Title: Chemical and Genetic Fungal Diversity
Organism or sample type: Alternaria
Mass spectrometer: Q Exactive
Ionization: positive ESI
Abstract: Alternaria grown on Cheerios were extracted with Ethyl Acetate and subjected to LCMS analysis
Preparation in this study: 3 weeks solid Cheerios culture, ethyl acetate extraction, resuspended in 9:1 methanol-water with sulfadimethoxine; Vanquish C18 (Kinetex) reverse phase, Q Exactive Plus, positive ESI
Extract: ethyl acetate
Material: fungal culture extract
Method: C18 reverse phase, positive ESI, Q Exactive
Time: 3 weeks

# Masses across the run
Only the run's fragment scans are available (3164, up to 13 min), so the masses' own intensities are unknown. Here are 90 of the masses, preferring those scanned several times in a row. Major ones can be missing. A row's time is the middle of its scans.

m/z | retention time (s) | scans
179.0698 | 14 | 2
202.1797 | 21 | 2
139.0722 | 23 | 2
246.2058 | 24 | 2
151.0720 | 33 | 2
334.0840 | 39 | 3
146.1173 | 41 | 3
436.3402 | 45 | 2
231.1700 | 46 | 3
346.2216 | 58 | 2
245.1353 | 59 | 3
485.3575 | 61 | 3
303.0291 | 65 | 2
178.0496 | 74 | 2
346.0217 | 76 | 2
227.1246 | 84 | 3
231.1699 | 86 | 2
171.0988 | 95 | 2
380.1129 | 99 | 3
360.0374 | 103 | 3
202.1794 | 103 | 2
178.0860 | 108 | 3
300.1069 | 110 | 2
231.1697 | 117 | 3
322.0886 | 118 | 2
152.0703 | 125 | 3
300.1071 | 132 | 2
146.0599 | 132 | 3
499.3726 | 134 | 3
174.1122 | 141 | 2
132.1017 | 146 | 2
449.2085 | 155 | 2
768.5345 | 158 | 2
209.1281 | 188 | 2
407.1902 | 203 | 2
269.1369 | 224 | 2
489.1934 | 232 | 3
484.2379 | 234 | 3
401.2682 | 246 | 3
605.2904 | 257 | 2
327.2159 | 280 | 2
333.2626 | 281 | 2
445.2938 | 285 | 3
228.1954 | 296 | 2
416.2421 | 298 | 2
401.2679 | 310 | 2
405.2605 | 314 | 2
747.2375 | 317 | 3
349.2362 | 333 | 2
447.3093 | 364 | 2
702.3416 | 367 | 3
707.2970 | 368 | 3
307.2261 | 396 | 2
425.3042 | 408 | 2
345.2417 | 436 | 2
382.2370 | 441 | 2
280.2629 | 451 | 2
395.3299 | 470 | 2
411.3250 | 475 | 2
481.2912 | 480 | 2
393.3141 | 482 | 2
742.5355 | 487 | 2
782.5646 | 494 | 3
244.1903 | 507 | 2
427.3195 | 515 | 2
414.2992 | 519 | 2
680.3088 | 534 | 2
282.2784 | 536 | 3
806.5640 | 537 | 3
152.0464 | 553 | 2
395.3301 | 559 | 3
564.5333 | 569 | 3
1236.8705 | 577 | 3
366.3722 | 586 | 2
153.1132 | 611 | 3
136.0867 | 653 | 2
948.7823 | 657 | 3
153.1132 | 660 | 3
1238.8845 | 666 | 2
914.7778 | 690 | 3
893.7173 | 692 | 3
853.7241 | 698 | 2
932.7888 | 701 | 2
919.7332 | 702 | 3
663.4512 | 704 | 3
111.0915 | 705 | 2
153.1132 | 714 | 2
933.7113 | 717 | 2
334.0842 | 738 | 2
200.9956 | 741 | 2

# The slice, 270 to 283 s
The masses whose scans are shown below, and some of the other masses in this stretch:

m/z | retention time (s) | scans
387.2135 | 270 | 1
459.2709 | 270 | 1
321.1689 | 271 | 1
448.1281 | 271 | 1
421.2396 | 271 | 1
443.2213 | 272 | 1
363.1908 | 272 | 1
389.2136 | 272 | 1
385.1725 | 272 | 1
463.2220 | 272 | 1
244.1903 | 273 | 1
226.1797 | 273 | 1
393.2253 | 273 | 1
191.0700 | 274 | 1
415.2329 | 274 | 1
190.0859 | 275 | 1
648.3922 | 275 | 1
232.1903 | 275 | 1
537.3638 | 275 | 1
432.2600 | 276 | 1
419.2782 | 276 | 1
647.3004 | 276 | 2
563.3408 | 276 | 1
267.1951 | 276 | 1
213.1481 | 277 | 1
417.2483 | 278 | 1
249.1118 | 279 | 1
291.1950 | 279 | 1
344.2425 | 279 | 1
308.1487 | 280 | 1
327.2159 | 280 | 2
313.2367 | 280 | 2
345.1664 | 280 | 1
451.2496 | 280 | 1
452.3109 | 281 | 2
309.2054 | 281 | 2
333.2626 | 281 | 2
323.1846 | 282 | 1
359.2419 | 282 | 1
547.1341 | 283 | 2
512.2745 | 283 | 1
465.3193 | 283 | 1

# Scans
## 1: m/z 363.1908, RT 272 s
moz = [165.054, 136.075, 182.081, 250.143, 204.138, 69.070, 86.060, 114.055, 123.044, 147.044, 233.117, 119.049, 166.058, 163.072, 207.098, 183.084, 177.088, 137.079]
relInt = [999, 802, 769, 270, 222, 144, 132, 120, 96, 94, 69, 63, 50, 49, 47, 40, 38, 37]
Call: Ion C19H27N2O5+, likely [M+H]+ of C19H26N2O5; structure open. Confidence 0.99.
Structure candidates for C19H26N2O5 [M+H]+, most likely first: CC(=O)NC(C)C(=O)NC(Cc1ccc(OCC=C(C)C)cc1)C(=O)O (in silico): 0.21 | other: 0.79
Fragment ions: 69.070 C5H9+ | 86.060 C4H8NO+ | 114.055 C5H8NO2+ | 119.049 C8H7O+ | 123.044 C7H7O2+ | 136.075 C8H10NO+ | 147.044 C9H7O2+ | 165.054 C9H9O3+ | 182.081 C9H12NO3+ | 204.138 C13H18NO+ | 233.117 C14H17O3+ | 250.143 C14H20NO3+

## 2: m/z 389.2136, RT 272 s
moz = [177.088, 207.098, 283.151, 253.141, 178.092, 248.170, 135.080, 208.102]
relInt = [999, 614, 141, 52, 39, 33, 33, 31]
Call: Ion C15H29N6O6+, likely [M+H]+ of C15H28N6O6; structure open. Confidence 0.87.
Structure candidates for C15H28N6O6 [M+H]+, most likely first: COCN(COC)c1nc(N(COC)COC)nc(N2COC(C)OC2)n1: 0.10 | COCN(COC)c1nc(N(COC)COC)nc(N(COC)C(C)=O)n1 (in silico): 0.03 | other: 0.87
Fragment ions: 177.088 C7H9N6+ | 207.098 C8H11N6O+ | 253.141 C10H17N6O2+ | 283.151 C11H19N6O3+

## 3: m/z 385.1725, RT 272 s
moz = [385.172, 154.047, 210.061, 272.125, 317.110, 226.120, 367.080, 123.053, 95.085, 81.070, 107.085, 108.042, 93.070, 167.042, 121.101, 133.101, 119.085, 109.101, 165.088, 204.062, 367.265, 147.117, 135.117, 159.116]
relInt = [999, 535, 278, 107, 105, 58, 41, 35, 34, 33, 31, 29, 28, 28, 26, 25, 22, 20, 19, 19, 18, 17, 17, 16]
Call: Comes out with scan 1, and the two masses fit one molecule, C19H26N2O5, as [M+H]+ there and [M+Na]+ here. So this ion is probably C19H26N2NaO5+.
Fragment ions: 81.070 C6H9+ | 93.070 C7H9+ | 95.085 C7H11+ | 107.085 C8H11+ | 108.042 C4H7NNaO+ | 119.085 C9H11+ | 123.053 C4H8N2NaO+ | 133.101 C10H13+ | 154.047 C5H9NNaO3+ | 167.042 C5H8N2NaO3+ | 226.120 C13H17NNaO+ | 272.125 C14H19NNaO3+ | 317.110 C14H18N2NaO5+ loss of C5H8 | 385.172 C19H26N2NaO5+ precursor

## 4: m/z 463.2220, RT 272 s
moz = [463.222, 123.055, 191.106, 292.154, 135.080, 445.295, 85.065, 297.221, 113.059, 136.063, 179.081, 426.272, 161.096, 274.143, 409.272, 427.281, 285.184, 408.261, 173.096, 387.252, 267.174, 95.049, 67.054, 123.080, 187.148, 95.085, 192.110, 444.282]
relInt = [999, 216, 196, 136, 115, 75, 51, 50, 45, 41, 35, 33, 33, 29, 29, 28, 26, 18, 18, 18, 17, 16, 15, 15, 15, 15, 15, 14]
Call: Ion C27H31N2O5+, likely [M]+ of C27H31N2O5; structure open. Confidence 0.75.
Structure candidates for C27H31N2O5 [M]+, most likely first: CC(C)(c1ccc(OCC(O)C[n+]2cccc(C(N)=O)c2)cc1)c1ccc(OCC2CO2)cc1 (in silico): 0.11 | other: 0.89
Fragment ions: 67.054 C5H7+ | 85.065 C5H9O+ | 95.049 C6H7O+ | 95.085 C7H11+ | 113.059 C6H9O2+ | 123.055 C6H7N2O+ | 123.080 C8H11O+ | 135.080 C9H11O+ | 136.063 C7H8N2O+• | 161.096 C11H13O+ | 173.096 C12H13O+ | 179.081 C9H11N2O2+ | 187.148 C14H19+ | 191.106 C12H15O2+ | 267.174 C19H23O+ | 274.143 C16H20NO3+ | 285.184 C19H25O2+ | 292.154 C16H22NO4+ | 463.222 C27H31N2O5+ precursor

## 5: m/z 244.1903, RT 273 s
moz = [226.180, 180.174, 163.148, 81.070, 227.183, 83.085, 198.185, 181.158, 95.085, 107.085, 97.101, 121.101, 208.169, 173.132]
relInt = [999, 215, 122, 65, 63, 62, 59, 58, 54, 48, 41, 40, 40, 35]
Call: Ion C13H26NO3+, likely [M+H]+ of C13H25NO3; structure open. Confidence 0.99.
Structure candidates for C13H25NO3 [M+H]+, most likely first: 13-amino-13-oxotridecanoic acid, NC(=O)CCCCCCCCCCCC(=O)O (in silico): 0.21 | other: 0.79
Fragment ions: 81.070 C6H9+ | 83.085 C6H11+ | 95.085 C7H11+ | 97.101 C7H13+ | 107.085 C8H11+ | 163.148 C12H19+ | 180.174 C12H22N+ loss of CH2O2 + H2O | 181.158 C12H21O+ loss of CH5NO2 | 198.185 C12H24NO+ loss of CH2O2 | 226.180 C13H24NO2+ loss of H2O

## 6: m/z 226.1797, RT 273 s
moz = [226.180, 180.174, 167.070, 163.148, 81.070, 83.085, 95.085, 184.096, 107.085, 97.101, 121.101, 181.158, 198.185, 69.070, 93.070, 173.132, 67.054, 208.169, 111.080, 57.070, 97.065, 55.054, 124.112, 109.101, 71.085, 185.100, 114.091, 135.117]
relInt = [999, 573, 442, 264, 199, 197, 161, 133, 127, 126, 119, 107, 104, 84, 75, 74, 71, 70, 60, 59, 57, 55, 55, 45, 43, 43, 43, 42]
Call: Elutes with scan 5, and the two masses fit one molecule, C13H25NO3, as [M+H]+ there and [M+H-H2O]+ here. The ion is then C13H24NO2+.
Fragment ions: 55.054 C4H7+ | 57.070 C4H9+ | 67.054 C5H7+ | 69.070 C5H9+ | 71.085 C5H11+ | 81.070 C6H9+ | 83.085 C6H11+ | 93.070 C7H9+ | 95.085 C7H11+ | 97.065 C6H9O+ | 97.101 C7H13+ | 107.085 C8H11+ | 109.101 C8H13+ | 111.080 C7H11O+ | 114.091 C6H12NO+ | 124.112 C8H14N+ | 135.117 C10H15+ loss of C3H9NO2 | 163.148 C12H19+ loss of CH5NO2 | 173.132 C13H17+ loss of 2 H2O + NH3 | 180.174 C12H22N+ loss of CH2O2 | 181.158 C12H21O+ loss of CH3NO | 198.185 C12H24NO+ loss of CO | 208.169 C13H22NO+ loss of H2O | 226.180 C13H24NO2+ precursor

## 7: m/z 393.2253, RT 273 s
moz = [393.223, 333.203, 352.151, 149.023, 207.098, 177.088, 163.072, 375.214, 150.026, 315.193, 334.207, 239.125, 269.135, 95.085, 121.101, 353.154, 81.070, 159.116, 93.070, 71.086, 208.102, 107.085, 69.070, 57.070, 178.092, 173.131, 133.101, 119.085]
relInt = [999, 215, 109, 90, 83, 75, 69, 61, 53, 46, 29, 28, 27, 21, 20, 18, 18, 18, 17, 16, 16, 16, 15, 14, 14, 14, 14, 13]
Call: Ion C20H34NaO6+, likely [M+Na]+ of C20H34O6; structure open. Confidence 0.81.
Fragment ions: 57.070 C4H9+ | 69.070 C5H9+ | 71.086 C5H11+ | 81.070 C6H9+ | 93.070 C7H9+ | 95.085 C7H11+ | 107.085 C8H11+ | 119.085 C9H11+ | 133.101 C10H13+ | 149.023 C8H5O3+ | 159.116 C12H15+ | 163.072 C8H12NaO2+ | 173.131 C13H17+ | 177.088 C9H14NaO2+ | 207.098 C10H16NaO3+ | 239.125 C11H20NaO4+ | 269.135 C12H22NaO5+ | 315.193 C18H28NaO3+ loss of C2H6O3 | 333.203 C18H30NaO4+ loss of C2H4O2 | 375.214 C20H32NaO5+ loss of H2O | 393.223 C20H34NaO6+ precursor

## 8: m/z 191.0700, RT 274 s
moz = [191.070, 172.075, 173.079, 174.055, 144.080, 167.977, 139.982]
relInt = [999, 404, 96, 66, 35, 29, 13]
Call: Best ion formula, uncertain: C11H11O3+. This scan alone may not settle the call.

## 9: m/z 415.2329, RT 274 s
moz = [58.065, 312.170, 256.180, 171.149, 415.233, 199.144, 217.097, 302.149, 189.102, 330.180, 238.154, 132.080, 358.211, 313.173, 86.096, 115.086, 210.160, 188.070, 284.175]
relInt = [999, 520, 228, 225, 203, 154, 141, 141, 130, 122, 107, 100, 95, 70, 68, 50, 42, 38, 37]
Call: Level 2: Tentoxin | C22H30N4O4 | [M+H]+ | CC(C)CC1NC(=O)C(C)N(C)C(=O)CNC(=O)C(=Cc2ccccc2)N(C)C1=O Stereochemistry is not determined.
Fragment ions: 58.065 C3H8N+ | 86.096 C5H12N+ | 115.086 C5H11N2O+ | 132.080 C9H10N+ | 171.149 C9H19N2O+ | 188.070 C11H10NO2+ | 189.102 C11H13N2O+ | 199.144 C10H19N2O2+ | 210.160 C11H20N3O+ | 217.097 C12H13N2O2+ | 238.154 C12H20N3O2+ | 256.180 C16H22N3+ | 284.175 C17H22N3O+ | 302.149 C16H20N3O3+ | 312.170 C18H22N3O2+ | 330.180 C18H24N3O3+ loss of C4H7NO | 358.211 C20H28N3O3+ loss of C2H3NO | 415.233 C22H31N4O4+ precursor

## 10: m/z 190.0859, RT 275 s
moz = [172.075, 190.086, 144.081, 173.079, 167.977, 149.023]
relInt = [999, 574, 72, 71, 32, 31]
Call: The ion is C11H12NO2+. Confidence 1.00.
Fragment ions: 144.081 C10H10N+ loss of CH2O2 | 172.075 C11H10NO+ loss of H2O | 190.086 C11H12NO2+ precursor

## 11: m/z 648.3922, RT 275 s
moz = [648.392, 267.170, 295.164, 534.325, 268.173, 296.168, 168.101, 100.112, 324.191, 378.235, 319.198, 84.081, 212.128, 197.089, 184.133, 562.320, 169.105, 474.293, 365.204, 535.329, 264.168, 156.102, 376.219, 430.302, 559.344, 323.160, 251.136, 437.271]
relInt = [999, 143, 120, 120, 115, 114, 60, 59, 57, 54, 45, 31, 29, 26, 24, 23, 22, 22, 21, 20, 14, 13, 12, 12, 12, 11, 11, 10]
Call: Ion C31H55N5NaO8+, likely [M+Na]+ of C31H55N5O8; structure open. Confidence 0.77.
Fragment ions: 84.081 C5H10N+ | 100.112 C6H14N+ | 156.102 C8H14NO2+ | 168.101 C9H14NO2+ | 184.133 C10H18NO2+ | 197.089 C7H14N2NaO3+ | 212.128 C11H18NO3+ | 251.136 C11H20N2NaO3+ | 264.168 C12H23N3NaO2+ | 267.170 C14H23N2O3+ | 268.173 C10H23N5NaO2+ | 295.164 C15H23N2O4+ | 296.168 C11H23N5NaO3+ | 319.198 C16H28N2NaO3+ | 323.160 C16H23N2O5+ | 324.191 C16H26N3O4+ | 378.235 C18H33N3NaO4+ | 534.325 C25H45N5NaO6+ | 559.344 C28H48N4NaO6+ loss of C3H7NO2 | 562.320 C26H45N5NaO7+ loss of C5H10O | 648.392 C31H55N5NaO8+ precursor

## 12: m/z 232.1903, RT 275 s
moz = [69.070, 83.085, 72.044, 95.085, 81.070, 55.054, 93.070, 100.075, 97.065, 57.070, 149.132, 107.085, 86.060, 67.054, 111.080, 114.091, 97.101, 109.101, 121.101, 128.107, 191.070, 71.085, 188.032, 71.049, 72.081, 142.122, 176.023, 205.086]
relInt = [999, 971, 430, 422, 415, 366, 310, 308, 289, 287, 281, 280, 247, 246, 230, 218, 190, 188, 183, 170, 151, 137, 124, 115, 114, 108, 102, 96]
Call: The ion is C12H26NO3+. Confidence 0.91.
Fragment ions: 55.054 C4H7+ | 57.070 C4H9+ | 67.054 C5H7+ | 69.070 C5H9+ | 71.049 C4H7O+ | 71.085 C5H11+ | 72.044 C3H6NO+ | 72.081 C4H10N+ | 81.070 C6H9+ | 83.085 C6H11+ | 86.060 C4H8NO+ | 93.070 C7H9+ | 95.085 C7H11+ | 97.065 C6H9O+ | 97.101 C7H13+ | 100.075 C5H10NO+ | 107.085 C8H11+ | 109.101 C8H13+ | 111.080 C7H11O+ | 114.091 C6H12NO+ | 128.107 C7H14NO+ | 142.122 C8H16NO+ loss of C4H10O2 | 149.132 C11H17+

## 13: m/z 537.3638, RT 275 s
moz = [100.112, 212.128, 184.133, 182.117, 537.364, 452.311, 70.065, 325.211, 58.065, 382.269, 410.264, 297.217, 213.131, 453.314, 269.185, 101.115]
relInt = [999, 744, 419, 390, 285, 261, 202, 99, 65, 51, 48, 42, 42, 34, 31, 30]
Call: Ion C28H49N4O6+, likely [M+H]+ of C28H48N4O6; structure open. Confidence 0.93.
Fragment ions: 58.065 C3H8N+ | 70.065 C4H8N+ | 100.112 C6H14N+ | 182.117 C10H16NO2+ | 184.133 C10H18NO2+ | 212.128 C11H18NO3+ | 297.217 C16H29N2O3+ | 325.211 C17H29N2O4+ | 382.269 C20H36N3O4+ | 410.264 C21H36N3O5+ | 452.311 C24H42N3O5+ loss of C4H7NO | 537.364 C28H49N4O6+ precursor

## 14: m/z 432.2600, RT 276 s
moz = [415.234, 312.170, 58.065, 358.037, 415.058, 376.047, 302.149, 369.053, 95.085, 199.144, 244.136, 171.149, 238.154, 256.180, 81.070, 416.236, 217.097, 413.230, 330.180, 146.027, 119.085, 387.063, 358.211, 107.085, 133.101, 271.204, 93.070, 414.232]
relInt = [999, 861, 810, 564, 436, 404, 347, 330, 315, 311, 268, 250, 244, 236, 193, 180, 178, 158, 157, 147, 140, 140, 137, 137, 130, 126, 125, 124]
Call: [M+NH4]+ of C22H30N4O4; a weak lead is Tentoxin, CC(C)CC1NC(=O)C(C)N(C)C(=O)CNC(=O)C(=Cc2ccccc2)N(C)C1=O or something close to it. Confidence 0.62.
Fragment ions: 58.065 C3H8N+ | 81.070 C6H9+ | 93.070 C7H9+ | 95.085 C7H11+ | 107.085 C8H11+ | 119.085 C9H11+ | 133.101 C10H13+ | 171.149 C9H19N2O+ | 199.144 C10H19N2O2+ | 217.097 C12H13N2O2+ | 238.154 C12H20N3O2+ | 256.180 C16H22N3+ | 271.204 C19H27O+ | 302.149 C16H20N3O3+ | 312.170 C18H22N3O2+ | 330.180 C18H24N3O3+ | 358.211 C20H28N3O3+ loss of C2H6N2O | 415.234 C22H31N4O4+ loss of NH3

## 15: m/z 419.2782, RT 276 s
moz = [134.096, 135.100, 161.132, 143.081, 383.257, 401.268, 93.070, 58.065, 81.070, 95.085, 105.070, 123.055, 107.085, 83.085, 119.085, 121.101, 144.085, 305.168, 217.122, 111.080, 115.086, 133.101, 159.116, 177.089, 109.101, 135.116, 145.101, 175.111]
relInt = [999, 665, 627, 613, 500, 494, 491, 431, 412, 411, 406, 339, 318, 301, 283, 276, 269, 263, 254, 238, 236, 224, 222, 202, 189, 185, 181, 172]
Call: Ion C25H39O5+, likely [M+H]+ of C25H38O5; structure open. Confidence 0.75.
Fragment ions: 81.070 C6H9+ | 83.085 C6H11+ | 93.070 C7H9+ | 95.085 C7H11+ | 105.070 C8H9+ | 107.085 C8H11+ | 109.101 C8H13+ | 111.080 C7H11O+ | 119.085 C9H11+ | 133.101 C10H13+ | 135.116 C10H15+ | 145.101 C11H13+ | 159.116 C12H15+ | 161.132 C12H17+ | 175.111 C12H15O+ | 217.122 C14H17O2+ | 383.257 C25H35O3+ loss of 2 H2O | 401.268 C25H37O4+ loss of H2O

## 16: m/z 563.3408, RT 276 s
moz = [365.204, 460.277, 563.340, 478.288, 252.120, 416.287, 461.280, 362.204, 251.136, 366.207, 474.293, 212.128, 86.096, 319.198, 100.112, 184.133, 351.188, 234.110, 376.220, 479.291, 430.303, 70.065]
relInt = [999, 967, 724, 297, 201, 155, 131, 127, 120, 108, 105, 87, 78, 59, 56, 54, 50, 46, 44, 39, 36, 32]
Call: Ion C27H48N4NaO7+, likely [M+Na]+ of C27H48N4O7; structure open. Confidence 0.81.
Fragment ions: 86.096 C5H12N+ | 100.112 C6H14N+ | 184.133 C10H18NO2+ | 212.128 C11H18NO3+ | 234.110 C11H17NNaO3+ | 251.136 C11H20N2NaO3+ | 252.120 C11H19NNaO4+ | 362.204 C17H29N3NaO4+ | 376.220 C18H31N3NaO4+ | 416.287 C22H39N3NaO3+ | 460.277 C23H39N3NaO5+ | 474.293 C24H41N3NaO5+ loss of C3H7NO2 | 478.288 C23H41N3NaO6+ loss of C4H7NO | 563.340 C27H48N4NaO7+ precursor

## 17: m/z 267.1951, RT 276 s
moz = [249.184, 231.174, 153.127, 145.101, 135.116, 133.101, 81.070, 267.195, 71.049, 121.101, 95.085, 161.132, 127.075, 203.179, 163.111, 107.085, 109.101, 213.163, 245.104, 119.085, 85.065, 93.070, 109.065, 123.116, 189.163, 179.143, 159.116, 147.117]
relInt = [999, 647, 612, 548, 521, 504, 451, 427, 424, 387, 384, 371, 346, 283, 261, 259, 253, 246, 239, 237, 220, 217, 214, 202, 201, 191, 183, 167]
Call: The ion is C16H27O3+. Confidence 0.99.
Fragment ions: 71.049 C4H7O+ | 81.070 C6H9+ | 85.065 C5H9O+ | 93.070 C7H9+ | 95.085 C7H11+ | 107.085 C8H11+ | 109.065 C7H9O+ | 109.101 C8H13+ | 119.085 C9H11+ | 123.116 C9H15+ | 127.075 C7H11O2+ | 133.101 C10H13+ | 135.116 C10H15+ | 145.101 C11H13+ | 147.117 C11H15+ | 153.127 C10H17O+ | 161.132 C12H17+ | 163.111 C11H15O+ | 179.143 C12H19O+ loss of C4H8O2 | 189.163 C14H21+ loss of C2H6O3 | 203.179 C15H23+ loss of CH2O2 + H2O | 213.163 C16H21+ loss of 3 H2O | 231.174 C16H23O+ loss of 2 H2O | 249.184 C16H25O2+ loss of H2O | 267.195 C16H27O3+ precursor

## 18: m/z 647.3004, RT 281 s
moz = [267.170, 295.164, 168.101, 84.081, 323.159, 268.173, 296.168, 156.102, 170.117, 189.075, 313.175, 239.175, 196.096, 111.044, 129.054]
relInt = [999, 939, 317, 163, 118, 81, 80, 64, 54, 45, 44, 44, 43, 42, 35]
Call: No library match. No confident formula. Fragments with one fitting formula: 170.117 C9H16NO2+, 156.102 C8H14NO2+, 84.081 C5H10N+.

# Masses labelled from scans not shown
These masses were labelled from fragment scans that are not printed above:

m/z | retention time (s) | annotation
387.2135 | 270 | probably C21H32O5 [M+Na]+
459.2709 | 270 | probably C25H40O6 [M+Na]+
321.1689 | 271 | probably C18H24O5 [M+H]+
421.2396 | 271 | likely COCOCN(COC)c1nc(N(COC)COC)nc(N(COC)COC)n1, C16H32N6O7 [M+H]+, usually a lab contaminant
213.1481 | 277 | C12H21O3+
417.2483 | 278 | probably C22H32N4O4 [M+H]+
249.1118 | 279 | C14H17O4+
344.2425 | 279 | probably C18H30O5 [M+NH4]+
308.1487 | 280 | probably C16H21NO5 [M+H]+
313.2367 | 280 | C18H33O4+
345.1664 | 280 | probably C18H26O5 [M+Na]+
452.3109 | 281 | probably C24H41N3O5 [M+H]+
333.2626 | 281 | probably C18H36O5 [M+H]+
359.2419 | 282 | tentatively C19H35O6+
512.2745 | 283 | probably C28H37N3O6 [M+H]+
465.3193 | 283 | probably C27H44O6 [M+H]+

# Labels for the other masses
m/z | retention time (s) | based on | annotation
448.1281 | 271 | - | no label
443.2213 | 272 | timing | probably [M+Na]+ of the molecule that gives 421.2396 (likely COCOCN(COC)c1nc(N(COC)COC)nc(N(COC)COC)n1), usually a lab contaminant
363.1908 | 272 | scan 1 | probably C19H26N2O5 [M+H]+
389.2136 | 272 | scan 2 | probably C15H28N6O6 [M+H]+
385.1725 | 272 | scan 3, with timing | probably [M+Na]+ of the molecule that gives 363.1908 (C19H26N2O5)
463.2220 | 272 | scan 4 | probably C27H31N2O5 [M]+
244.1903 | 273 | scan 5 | probably C13H25NO3 [M+H]+
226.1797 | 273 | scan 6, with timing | probably [M+H-H2O]+ of the molecule that gives 244.1903 (C13H25NO3)
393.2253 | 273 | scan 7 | probably C20H34O6 [M+Na]+
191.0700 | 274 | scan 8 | tentatively C11H11O3+
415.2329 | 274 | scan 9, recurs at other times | putatively Tentoxin or an isomer, C22H30N4O4 [M+H]+ (perhaps background, or a peak's tail)
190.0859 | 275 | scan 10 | C11H12NO2+
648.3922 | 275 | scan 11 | probably C31H55N5O8 [M+Na]+
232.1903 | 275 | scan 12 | C12H26NO3+
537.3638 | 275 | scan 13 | probably C28H48N4O6 [M+H]+
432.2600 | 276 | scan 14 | tentatively Tentoxin or an isomer, C22H30N4O4 [M+NH4]+
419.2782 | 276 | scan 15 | probably C25H38O5 [M+H]+
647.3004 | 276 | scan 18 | no label
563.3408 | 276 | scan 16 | probably C27H48N4O7 [M+Na]+
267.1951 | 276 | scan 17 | C16H27O3+
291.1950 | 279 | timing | probably [M+H-2H2O]+ of the molecule that gives 344.2425 (C18H30O5)
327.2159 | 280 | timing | probably [M+H]+ of the molecule that gives 344.2425 (C18H30O5)
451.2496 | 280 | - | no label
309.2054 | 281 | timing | probably [M+H-H2O]+ of the molecule that gives 344.2425 (C18H30O5)
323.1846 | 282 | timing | probably [M+H]+ of the molecule that gives 345.1664 (C18H26O5)
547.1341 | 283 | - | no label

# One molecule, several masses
- At 271 s, 2 masses probably come from one molecule, likely COCOCN(COC)c1nc(N(COC)COC)nc(N(COC)COC)n1 (C16H32N6O7), usually a lab contaminant: 421.2396 [M+H]+ and 443.2213 [M+Na]+.
- At 272 s, 2 masses probably come from one molecule, C19H26N2O5: 363.1908 [M+H]+ and 385.1725 [M+Na]+.
- At 273 s, 2 masses probably come from one molecule, C13H25NO3: 244.1903 [M+H]+ and 226.1797 [M+H-H2O]+.
- At 279 s, 4 masses probably come from one molecule, C18H30O5: 344.2425 [M+NH4]+, 327.2159 [M+H]+, 309.2054 [M+H-H2O]+ and 291.1950 [M+H-2H2O]+.
- At 280 s, 2 masses probably come from one molecule, C18H26O5: 345.1664 [M+Na]+ and 323.1846 [M+H]+.